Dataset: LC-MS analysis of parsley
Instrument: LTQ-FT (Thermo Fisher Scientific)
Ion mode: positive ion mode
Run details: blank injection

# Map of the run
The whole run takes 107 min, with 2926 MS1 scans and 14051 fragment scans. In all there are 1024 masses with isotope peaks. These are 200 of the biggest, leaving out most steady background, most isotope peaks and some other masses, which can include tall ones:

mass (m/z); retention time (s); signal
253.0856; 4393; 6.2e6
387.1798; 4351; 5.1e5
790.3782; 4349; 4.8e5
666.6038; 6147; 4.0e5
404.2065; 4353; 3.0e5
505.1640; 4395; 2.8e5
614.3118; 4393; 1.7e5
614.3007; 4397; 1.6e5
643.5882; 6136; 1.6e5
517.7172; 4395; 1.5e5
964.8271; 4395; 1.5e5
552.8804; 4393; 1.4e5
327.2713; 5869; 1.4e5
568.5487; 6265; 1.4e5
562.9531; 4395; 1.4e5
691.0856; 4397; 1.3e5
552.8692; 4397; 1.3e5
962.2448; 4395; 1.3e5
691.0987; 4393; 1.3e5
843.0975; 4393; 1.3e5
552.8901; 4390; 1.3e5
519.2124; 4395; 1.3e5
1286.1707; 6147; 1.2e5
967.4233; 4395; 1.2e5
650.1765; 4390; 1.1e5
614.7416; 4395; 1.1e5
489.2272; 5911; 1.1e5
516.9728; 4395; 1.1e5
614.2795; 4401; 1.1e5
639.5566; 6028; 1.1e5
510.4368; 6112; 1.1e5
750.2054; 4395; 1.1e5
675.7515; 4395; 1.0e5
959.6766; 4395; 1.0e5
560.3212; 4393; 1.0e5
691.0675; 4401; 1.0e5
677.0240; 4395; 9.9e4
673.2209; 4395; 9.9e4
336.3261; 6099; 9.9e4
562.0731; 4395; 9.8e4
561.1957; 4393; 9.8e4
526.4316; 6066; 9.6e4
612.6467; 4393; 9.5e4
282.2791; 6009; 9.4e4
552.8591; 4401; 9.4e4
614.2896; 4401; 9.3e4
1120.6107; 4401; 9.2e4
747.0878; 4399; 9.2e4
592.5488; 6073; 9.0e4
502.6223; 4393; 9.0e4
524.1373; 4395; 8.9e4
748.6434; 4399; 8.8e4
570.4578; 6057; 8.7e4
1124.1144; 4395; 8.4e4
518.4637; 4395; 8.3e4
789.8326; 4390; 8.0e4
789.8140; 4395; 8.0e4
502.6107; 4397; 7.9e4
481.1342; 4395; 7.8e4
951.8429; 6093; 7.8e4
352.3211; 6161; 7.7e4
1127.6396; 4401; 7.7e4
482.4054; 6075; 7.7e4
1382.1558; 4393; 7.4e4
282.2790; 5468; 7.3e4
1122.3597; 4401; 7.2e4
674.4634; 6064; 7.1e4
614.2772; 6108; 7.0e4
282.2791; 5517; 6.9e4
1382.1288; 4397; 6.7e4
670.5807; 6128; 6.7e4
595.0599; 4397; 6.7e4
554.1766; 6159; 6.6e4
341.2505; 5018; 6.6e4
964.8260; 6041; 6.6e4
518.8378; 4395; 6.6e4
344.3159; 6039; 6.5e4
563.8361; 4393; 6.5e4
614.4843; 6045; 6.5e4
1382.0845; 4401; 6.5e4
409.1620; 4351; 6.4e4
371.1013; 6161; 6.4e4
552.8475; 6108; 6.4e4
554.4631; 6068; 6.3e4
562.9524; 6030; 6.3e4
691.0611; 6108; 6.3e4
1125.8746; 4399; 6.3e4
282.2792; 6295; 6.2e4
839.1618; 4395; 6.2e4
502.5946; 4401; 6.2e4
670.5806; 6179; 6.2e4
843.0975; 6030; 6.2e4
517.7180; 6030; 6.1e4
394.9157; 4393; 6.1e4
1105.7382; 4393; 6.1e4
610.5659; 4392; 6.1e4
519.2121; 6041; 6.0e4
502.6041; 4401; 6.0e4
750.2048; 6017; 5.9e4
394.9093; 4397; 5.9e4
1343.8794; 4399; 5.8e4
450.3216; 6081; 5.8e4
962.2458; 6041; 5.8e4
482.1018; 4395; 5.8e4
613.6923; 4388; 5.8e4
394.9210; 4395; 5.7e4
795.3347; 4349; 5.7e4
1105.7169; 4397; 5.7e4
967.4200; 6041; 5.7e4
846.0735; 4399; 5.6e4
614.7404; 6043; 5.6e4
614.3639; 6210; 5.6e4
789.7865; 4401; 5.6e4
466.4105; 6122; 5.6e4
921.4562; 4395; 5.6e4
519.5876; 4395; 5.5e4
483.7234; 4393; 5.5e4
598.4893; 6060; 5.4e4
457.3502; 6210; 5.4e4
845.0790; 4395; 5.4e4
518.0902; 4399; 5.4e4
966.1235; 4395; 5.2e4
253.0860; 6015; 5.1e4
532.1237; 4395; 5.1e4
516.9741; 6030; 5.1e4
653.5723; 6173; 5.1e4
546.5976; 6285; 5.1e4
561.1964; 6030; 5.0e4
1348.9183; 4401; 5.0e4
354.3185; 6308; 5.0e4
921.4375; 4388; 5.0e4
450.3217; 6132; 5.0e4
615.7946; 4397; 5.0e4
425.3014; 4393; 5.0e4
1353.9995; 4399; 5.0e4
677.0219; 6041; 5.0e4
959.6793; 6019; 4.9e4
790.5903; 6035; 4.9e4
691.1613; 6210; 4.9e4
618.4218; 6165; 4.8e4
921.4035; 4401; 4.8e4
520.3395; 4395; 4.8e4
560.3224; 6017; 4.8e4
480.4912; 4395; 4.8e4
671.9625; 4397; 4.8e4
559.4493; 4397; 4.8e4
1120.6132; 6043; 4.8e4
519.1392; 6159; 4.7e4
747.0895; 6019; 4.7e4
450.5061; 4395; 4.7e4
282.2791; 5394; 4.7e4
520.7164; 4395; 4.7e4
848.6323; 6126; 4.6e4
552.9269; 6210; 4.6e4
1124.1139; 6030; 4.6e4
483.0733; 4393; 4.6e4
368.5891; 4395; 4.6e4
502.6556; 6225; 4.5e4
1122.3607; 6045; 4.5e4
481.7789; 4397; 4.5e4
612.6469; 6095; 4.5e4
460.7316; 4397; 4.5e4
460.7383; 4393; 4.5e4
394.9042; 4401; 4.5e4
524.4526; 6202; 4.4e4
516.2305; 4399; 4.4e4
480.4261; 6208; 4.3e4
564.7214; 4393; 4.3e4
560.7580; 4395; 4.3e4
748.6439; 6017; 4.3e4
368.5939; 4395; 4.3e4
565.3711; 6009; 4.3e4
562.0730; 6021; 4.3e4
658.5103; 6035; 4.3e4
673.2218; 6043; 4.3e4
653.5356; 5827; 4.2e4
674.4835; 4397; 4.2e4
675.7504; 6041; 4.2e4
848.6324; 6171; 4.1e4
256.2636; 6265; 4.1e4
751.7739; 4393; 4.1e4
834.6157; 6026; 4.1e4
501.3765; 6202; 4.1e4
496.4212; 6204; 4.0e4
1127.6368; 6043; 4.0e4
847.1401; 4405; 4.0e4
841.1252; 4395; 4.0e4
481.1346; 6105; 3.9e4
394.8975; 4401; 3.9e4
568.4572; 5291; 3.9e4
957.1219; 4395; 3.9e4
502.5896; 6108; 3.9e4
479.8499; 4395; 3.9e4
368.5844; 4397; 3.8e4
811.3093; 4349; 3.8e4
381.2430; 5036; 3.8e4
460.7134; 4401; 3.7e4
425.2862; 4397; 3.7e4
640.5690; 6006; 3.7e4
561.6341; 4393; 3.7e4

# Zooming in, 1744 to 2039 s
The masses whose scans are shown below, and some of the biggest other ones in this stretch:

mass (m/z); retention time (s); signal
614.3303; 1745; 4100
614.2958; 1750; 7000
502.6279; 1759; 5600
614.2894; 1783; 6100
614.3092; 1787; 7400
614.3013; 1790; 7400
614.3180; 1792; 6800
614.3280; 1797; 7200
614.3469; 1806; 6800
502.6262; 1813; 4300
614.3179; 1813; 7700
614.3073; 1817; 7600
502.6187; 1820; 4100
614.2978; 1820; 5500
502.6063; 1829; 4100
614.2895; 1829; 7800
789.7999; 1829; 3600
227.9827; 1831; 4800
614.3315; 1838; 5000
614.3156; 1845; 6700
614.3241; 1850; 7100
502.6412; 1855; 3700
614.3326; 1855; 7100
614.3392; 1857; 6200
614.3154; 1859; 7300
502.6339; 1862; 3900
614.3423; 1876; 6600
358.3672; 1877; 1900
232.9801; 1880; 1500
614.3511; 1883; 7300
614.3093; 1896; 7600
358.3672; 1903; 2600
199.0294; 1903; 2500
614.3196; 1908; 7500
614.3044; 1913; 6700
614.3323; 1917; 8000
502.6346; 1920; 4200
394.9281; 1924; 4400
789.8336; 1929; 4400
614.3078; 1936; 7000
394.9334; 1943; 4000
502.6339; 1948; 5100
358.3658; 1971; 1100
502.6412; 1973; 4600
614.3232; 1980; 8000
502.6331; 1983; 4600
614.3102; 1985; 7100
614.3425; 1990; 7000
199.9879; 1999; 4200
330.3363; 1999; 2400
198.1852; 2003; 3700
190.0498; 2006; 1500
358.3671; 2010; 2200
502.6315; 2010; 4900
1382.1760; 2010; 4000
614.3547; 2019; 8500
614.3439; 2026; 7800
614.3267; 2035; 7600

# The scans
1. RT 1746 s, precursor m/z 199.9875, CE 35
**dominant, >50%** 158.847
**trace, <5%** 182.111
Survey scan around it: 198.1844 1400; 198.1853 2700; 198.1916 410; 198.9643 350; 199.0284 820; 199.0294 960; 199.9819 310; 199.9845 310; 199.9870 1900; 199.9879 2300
Likely inorganic or metal-containing ion. This scan alone may not settle the call. Confidence 0.78. The spectrum may be mixed.

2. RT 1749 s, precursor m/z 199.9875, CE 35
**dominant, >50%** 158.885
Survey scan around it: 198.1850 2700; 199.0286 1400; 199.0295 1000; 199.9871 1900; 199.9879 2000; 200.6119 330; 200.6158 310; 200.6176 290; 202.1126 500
Likely inorganic or metal-containing ion. This scan alone may not settle the call. Confidence 0.78. The spectrum may be mixed.

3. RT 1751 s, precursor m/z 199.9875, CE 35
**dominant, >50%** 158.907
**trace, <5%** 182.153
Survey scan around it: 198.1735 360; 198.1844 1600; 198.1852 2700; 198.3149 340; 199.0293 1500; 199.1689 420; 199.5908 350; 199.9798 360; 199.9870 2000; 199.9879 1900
Likely inorganic or metal-containing ion. This scan alone may not settle the call. Confidence 0.78. The spectrum may be mixed.

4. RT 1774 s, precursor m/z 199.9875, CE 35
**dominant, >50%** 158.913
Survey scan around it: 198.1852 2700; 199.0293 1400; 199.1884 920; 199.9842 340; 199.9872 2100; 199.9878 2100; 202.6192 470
Likely inorganic or metal-containing ion. Confidence 0.65. The spectrum may be mixed.

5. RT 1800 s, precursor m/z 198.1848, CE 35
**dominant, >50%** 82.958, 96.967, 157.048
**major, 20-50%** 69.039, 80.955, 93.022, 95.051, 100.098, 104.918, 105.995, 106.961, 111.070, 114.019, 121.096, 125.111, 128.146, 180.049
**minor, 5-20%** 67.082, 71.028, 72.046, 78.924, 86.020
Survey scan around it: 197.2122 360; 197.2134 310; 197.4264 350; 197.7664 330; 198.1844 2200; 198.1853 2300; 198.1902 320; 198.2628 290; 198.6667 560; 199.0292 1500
No confident formula. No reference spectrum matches. The spectrum may be mixed.

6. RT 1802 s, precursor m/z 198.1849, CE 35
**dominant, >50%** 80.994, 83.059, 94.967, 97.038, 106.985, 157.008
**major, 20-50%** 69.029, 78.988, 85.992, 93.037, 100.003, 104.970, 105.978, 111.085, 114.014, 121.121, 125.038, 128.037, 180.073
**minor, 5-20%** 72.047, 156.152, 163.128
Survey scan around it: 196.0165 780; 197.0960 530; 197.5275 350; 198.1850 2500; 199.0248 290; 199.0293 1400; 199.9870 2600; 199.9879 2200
Best ion formula, uncertain: C12H24NO+. Some main peaks are unassigned, so the spectrum may be mixed.

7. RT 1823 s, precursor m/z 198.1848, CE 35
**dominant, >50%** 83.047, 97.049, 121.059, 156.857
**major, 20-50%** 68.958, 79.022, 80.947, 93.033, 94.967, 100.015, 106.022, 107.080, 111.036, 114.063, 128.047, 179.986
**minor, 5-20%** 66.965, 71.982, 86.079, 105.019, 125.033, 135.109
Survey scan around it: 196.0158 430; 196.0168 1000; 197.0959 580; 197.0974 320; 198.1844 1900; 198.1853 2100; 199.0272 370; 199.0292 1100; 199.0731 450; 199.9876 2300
Best ion formula, uncertain: C12H24NO+. Some main peaks are unassigned, so the spectrum may be mixed.

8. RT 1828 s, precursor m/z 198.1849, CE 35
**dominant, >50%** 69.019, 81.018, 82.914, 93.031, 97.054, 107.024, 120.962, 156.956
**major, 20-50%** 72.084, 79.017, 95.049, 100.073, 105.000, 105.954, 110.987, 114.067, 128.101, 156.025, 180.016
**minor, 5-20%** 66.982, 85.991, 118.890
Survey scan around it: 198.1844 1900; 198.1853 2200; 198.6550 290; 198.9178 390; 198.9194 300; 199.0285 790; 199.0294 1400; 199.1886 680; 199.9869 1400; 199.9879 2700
Best ion formula, uncertain: C12H24NO+. Some main peaks are unassigned, so the spectrum may be mixed. The spectrum may be mixed.

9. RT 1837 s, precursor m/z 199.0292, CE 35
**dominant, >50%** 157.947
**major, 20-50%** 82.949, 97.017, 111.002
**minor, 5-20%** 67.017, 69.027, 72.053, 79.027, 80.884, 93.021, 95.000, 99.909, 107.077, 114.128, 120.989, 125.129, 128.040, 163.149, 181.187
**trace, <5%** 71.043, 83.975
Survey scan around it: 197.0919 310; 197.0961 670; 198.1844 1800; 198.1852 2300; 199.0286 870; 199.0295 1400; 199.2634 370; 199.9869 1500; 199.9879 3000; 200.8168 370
No confident formula. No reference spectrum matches.

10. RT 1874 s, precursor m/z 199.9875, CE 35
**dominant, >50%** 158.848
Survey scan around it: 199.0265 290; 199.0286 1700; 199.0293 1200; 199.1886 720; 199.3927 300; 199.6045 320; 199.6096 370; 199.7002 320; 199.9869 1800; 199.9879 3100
Likely inorganic or metal-containing ion. Confidence 0.65. The spectrum may be mixed.

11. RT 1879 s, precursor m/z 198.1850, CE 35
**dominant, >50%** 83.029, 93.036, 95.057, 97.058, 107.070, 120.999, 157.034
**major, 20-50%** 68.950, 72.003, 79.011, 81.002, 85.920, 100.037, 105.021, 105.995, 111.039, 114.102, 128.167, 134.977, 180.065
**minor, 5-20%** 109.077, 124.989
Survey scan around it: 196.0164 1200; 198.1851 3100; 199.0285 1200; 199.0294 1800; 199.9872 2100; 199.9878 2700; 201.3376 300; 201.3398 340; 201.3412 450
Best ion formula, uncertain: C12H24NO+. Some main peaks are unassigned, so the spectrum may be mixed.

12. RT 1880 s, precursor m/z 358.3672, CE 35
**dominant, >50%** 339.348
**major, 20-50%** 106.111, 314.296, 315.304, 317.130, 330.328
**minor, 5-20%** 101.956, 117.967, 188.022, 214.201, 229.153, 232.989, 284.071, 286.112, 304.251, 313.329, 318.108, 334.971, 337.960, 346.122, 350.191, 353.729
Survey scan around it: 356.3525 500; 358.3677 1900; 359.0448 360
Best ion formula, uncertain: C22H48NO2+. Some main peaks are unassigned, so the spectrum may be mixed.

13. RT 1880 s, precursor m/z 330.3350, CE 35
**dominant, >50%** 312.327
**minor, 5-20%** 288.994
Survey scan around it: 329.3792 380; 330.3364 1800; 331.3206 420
Tentative formulas, best first: C20H44NO2+ 0.78. The first would be C20H43NO2 as [M+H]+. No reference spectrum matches.

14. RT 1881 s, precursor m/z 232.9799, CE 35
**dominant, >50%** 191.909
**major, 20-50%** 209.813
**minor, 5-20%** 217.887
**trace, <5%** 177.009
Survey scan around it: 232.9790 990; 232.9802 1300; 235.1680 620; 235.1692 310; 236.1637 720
Likely inorganic or metal-containing ion. Confidence 0.80.

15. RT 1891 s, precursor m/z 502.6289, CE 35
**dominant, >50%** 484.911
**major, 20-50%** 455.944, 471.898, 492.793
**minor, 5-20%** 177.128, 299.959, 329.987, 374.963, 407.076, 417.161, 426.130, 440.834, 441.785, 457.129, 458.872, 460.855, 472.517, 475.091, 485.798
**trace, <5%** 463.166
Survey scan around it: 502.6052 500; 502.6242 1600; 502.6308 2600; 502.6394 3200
Likely inorganic or metal-containing ion. Confidence 0.65. The spectrum may be mixed.

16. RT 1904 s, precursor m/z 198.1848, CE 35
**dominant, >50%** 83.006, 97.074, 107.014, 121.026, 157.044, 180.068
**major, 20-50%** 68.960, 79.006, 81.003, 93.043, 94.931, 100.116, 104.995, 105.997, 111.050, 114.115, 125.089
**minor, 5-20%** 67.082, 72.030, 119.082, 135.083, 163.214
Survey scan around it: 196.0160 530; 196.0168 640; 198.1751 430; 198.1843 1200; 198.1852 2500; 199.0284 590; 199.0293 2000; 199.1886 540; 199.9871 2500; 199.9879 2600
Best ion formula, uncertain: C12H24NO+. Some main peaks are unassigned, so the spectrum may be mixed.

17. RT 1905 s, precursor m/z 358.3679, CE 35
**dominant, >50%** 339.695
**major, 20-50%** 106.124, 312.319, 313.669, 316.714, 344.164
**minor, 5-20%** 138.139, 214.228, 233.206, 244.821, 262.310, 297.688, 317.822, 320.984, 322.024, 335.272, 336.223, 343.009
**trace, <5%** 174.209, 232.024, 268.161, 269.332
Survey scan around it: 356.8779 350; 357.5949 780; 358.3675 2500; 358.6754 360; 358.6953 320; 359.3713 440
Best ion formula, uncertain: C22H48NO2+. Some main peaks are unassigned, so the spectrum may be mixed.

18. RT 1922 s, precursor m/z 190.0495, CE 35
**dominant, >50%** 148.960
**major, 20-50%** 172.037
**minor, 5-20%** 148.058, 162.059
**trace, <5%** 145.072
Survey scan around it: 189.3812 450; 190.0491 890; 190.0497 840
Best ion formula, uncertain: C10H8NO3+. Some main peaks are unassigned, so the spectrum may be mixed. The spectrum may be mixed.

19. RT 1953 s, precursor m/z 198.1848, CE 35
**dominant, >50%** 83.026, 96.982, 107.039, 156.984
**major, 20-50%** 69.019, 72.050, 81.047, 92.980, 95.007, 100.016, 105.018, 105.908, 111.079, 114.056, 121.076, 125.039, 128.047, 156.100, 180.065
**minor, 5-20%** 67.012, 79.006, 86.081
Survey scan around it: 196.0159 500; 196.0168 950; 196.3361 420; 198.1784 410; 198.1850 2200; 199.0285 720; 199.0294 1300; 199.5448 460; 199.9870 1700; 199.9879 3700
Best ion formula, uncertain: C12H24NO+. Some main peaks are unassigned, so the spectrum may be mixed.

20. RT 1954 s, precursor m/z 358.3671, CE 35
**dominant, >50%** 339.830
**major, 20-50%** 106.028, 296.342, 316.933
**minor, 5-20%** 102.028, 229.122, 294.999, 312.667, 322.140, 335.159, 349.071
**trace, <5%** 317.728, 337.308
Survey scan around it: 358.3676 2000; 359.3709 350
Best ion formula, uncertain: C22H48NO2+. Some main peaks are unassigned, so the spectrum may be mixed.

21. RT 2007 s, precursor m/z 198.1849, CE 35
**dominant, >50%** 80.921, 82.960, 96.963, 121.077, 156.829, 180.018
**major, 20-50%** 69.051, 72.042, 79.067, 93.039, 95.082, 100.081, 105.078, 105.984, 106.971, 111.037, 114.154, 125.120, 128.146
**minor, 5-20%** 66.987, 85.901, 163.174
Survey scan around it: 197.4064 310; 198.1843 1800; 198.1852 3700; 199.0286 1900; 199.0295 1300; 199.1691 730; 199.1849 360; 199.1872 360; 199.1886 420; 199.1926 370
Best ion formula, uncertain: C12H24NO+. Some main peaks are unassigned, so the spectrum may be mixed.

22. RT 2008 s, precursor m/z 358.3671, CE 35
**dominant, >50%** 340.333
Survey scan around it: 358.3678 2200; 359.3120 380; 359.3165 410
Best ion formula, uncertain: C22H48NO2+. Confidence 0.82.
Structure candidates for C22H44O2 [M+NH4]+, most likely first:
Butyl stearate, CCCCCCCCCCCCCCCCCC(=O)OCCCC: 26%
behenic-acid, CCCCCCCCCCCCCCCCCCCCCC(=O)O: 4%
other: 70%

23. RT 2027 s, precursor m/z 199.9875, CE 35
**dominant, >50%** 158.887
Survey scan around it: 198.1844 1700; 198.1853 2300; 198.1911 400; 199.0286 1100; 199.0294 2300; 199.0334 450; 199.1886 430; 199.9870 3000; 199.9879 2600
Likely inorganic or metal-containing ion. This scan alone may not settle the call. Confidence 0.78. The spectrum may be mixed.

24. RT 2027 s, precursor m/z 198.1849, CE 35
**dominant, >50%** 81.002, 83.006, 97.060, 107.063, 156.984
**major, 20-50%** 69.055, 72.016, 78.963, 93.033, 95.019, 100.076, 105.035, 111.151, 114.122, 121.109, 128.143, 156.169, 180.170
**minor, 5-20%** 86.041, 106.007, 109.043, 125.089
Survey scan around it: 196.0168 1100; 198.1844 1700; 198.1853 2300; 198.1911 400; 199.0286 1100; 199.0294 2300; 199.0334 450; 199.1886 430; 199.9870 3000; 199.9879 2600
Fragments: 128.143 C8H18N+, 100.076 C5H10NO+. Best ion formula, uncertain: C12H24NO+. Some main peaks are unassigned, so the spectrum may be mixed.

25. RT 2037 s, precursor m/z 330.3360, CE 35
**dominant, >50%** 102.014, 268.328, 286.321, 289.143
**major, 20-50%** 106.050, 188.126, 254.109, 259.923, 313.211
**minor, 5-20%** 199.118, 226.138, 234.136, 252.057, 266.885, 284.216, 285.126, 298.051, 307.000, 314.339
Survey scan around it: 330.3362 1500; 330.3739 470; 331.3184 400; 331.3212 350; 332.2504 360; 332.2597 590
Best ion formula, uncertain: C20H44NO2+. Some main peaks are unassigned, so the spectrum may be mixed.

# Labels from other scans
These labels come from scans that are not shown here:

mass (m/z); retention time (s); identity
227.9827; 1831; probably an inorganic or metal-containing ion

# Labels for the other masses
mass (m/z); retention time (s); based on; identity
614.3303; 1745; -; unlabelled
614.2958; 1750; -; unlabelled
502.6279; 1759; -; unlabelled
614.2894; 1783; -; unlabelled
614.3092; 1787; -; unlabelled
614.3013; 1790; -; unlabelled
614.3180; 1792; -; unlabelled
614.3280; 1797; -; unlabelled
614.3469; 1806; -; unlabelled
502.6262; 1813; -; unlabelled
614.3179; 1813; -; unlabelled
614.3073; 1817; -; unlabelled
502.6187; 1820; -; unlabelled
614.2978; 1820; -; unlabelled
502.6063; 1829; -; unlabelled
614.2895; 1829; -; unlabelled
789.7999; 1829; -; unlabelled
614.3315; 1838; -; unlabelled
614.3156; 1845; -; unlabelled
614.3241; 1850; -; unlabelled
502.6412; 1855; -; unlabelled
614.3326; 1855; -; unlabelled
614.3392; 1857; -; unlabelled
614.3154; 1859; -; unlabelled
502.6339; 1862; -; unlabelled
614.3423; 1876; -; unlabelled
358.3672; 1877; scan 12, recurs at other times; tentatively C22H48NO2+ (the spectrum may be mixed) (perhaps background, or a peak's tail)
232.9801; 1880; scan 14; probably an inorganic or metal-containing ion
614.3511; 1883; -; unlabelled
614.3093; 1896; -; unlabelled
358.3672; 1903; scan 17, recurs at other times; tentatively C22H48NO2+ (the spectrum may be mixed) (perhaps background, or a peak's tail)
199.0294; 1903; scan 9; unlabelled
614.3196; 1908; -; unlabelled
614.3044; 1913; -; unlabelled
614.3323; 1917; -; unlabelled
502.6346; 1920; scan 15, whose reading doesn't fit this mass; unlabelled
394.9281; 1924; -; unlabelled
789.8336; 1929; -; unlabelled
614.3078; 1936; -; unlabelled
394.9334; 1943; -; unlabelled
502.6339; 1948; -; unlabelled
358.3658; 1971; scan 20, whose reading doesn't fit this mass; unlabelled
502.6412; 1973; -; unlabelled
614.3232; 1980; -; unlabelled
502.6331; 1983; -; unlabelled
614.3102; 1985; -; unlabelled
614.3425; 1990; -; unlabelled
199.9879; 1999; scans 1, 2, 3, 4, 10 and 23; probably an inorganic or metal-containing ion
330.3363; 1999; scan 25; tentatively C20H44NO2+ (the spectrum may be mixed)
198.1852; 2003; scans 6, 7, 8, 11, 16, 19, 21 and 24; tentatively C12H24NO+ (the spectrum may be mixed)
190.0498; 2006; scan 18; tentatively C10H8NO3+ (the spectrum may be mixed)
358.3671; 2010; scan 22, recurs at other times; tentatively C22H48NO2+ (perhaps background, or a peak's tail)
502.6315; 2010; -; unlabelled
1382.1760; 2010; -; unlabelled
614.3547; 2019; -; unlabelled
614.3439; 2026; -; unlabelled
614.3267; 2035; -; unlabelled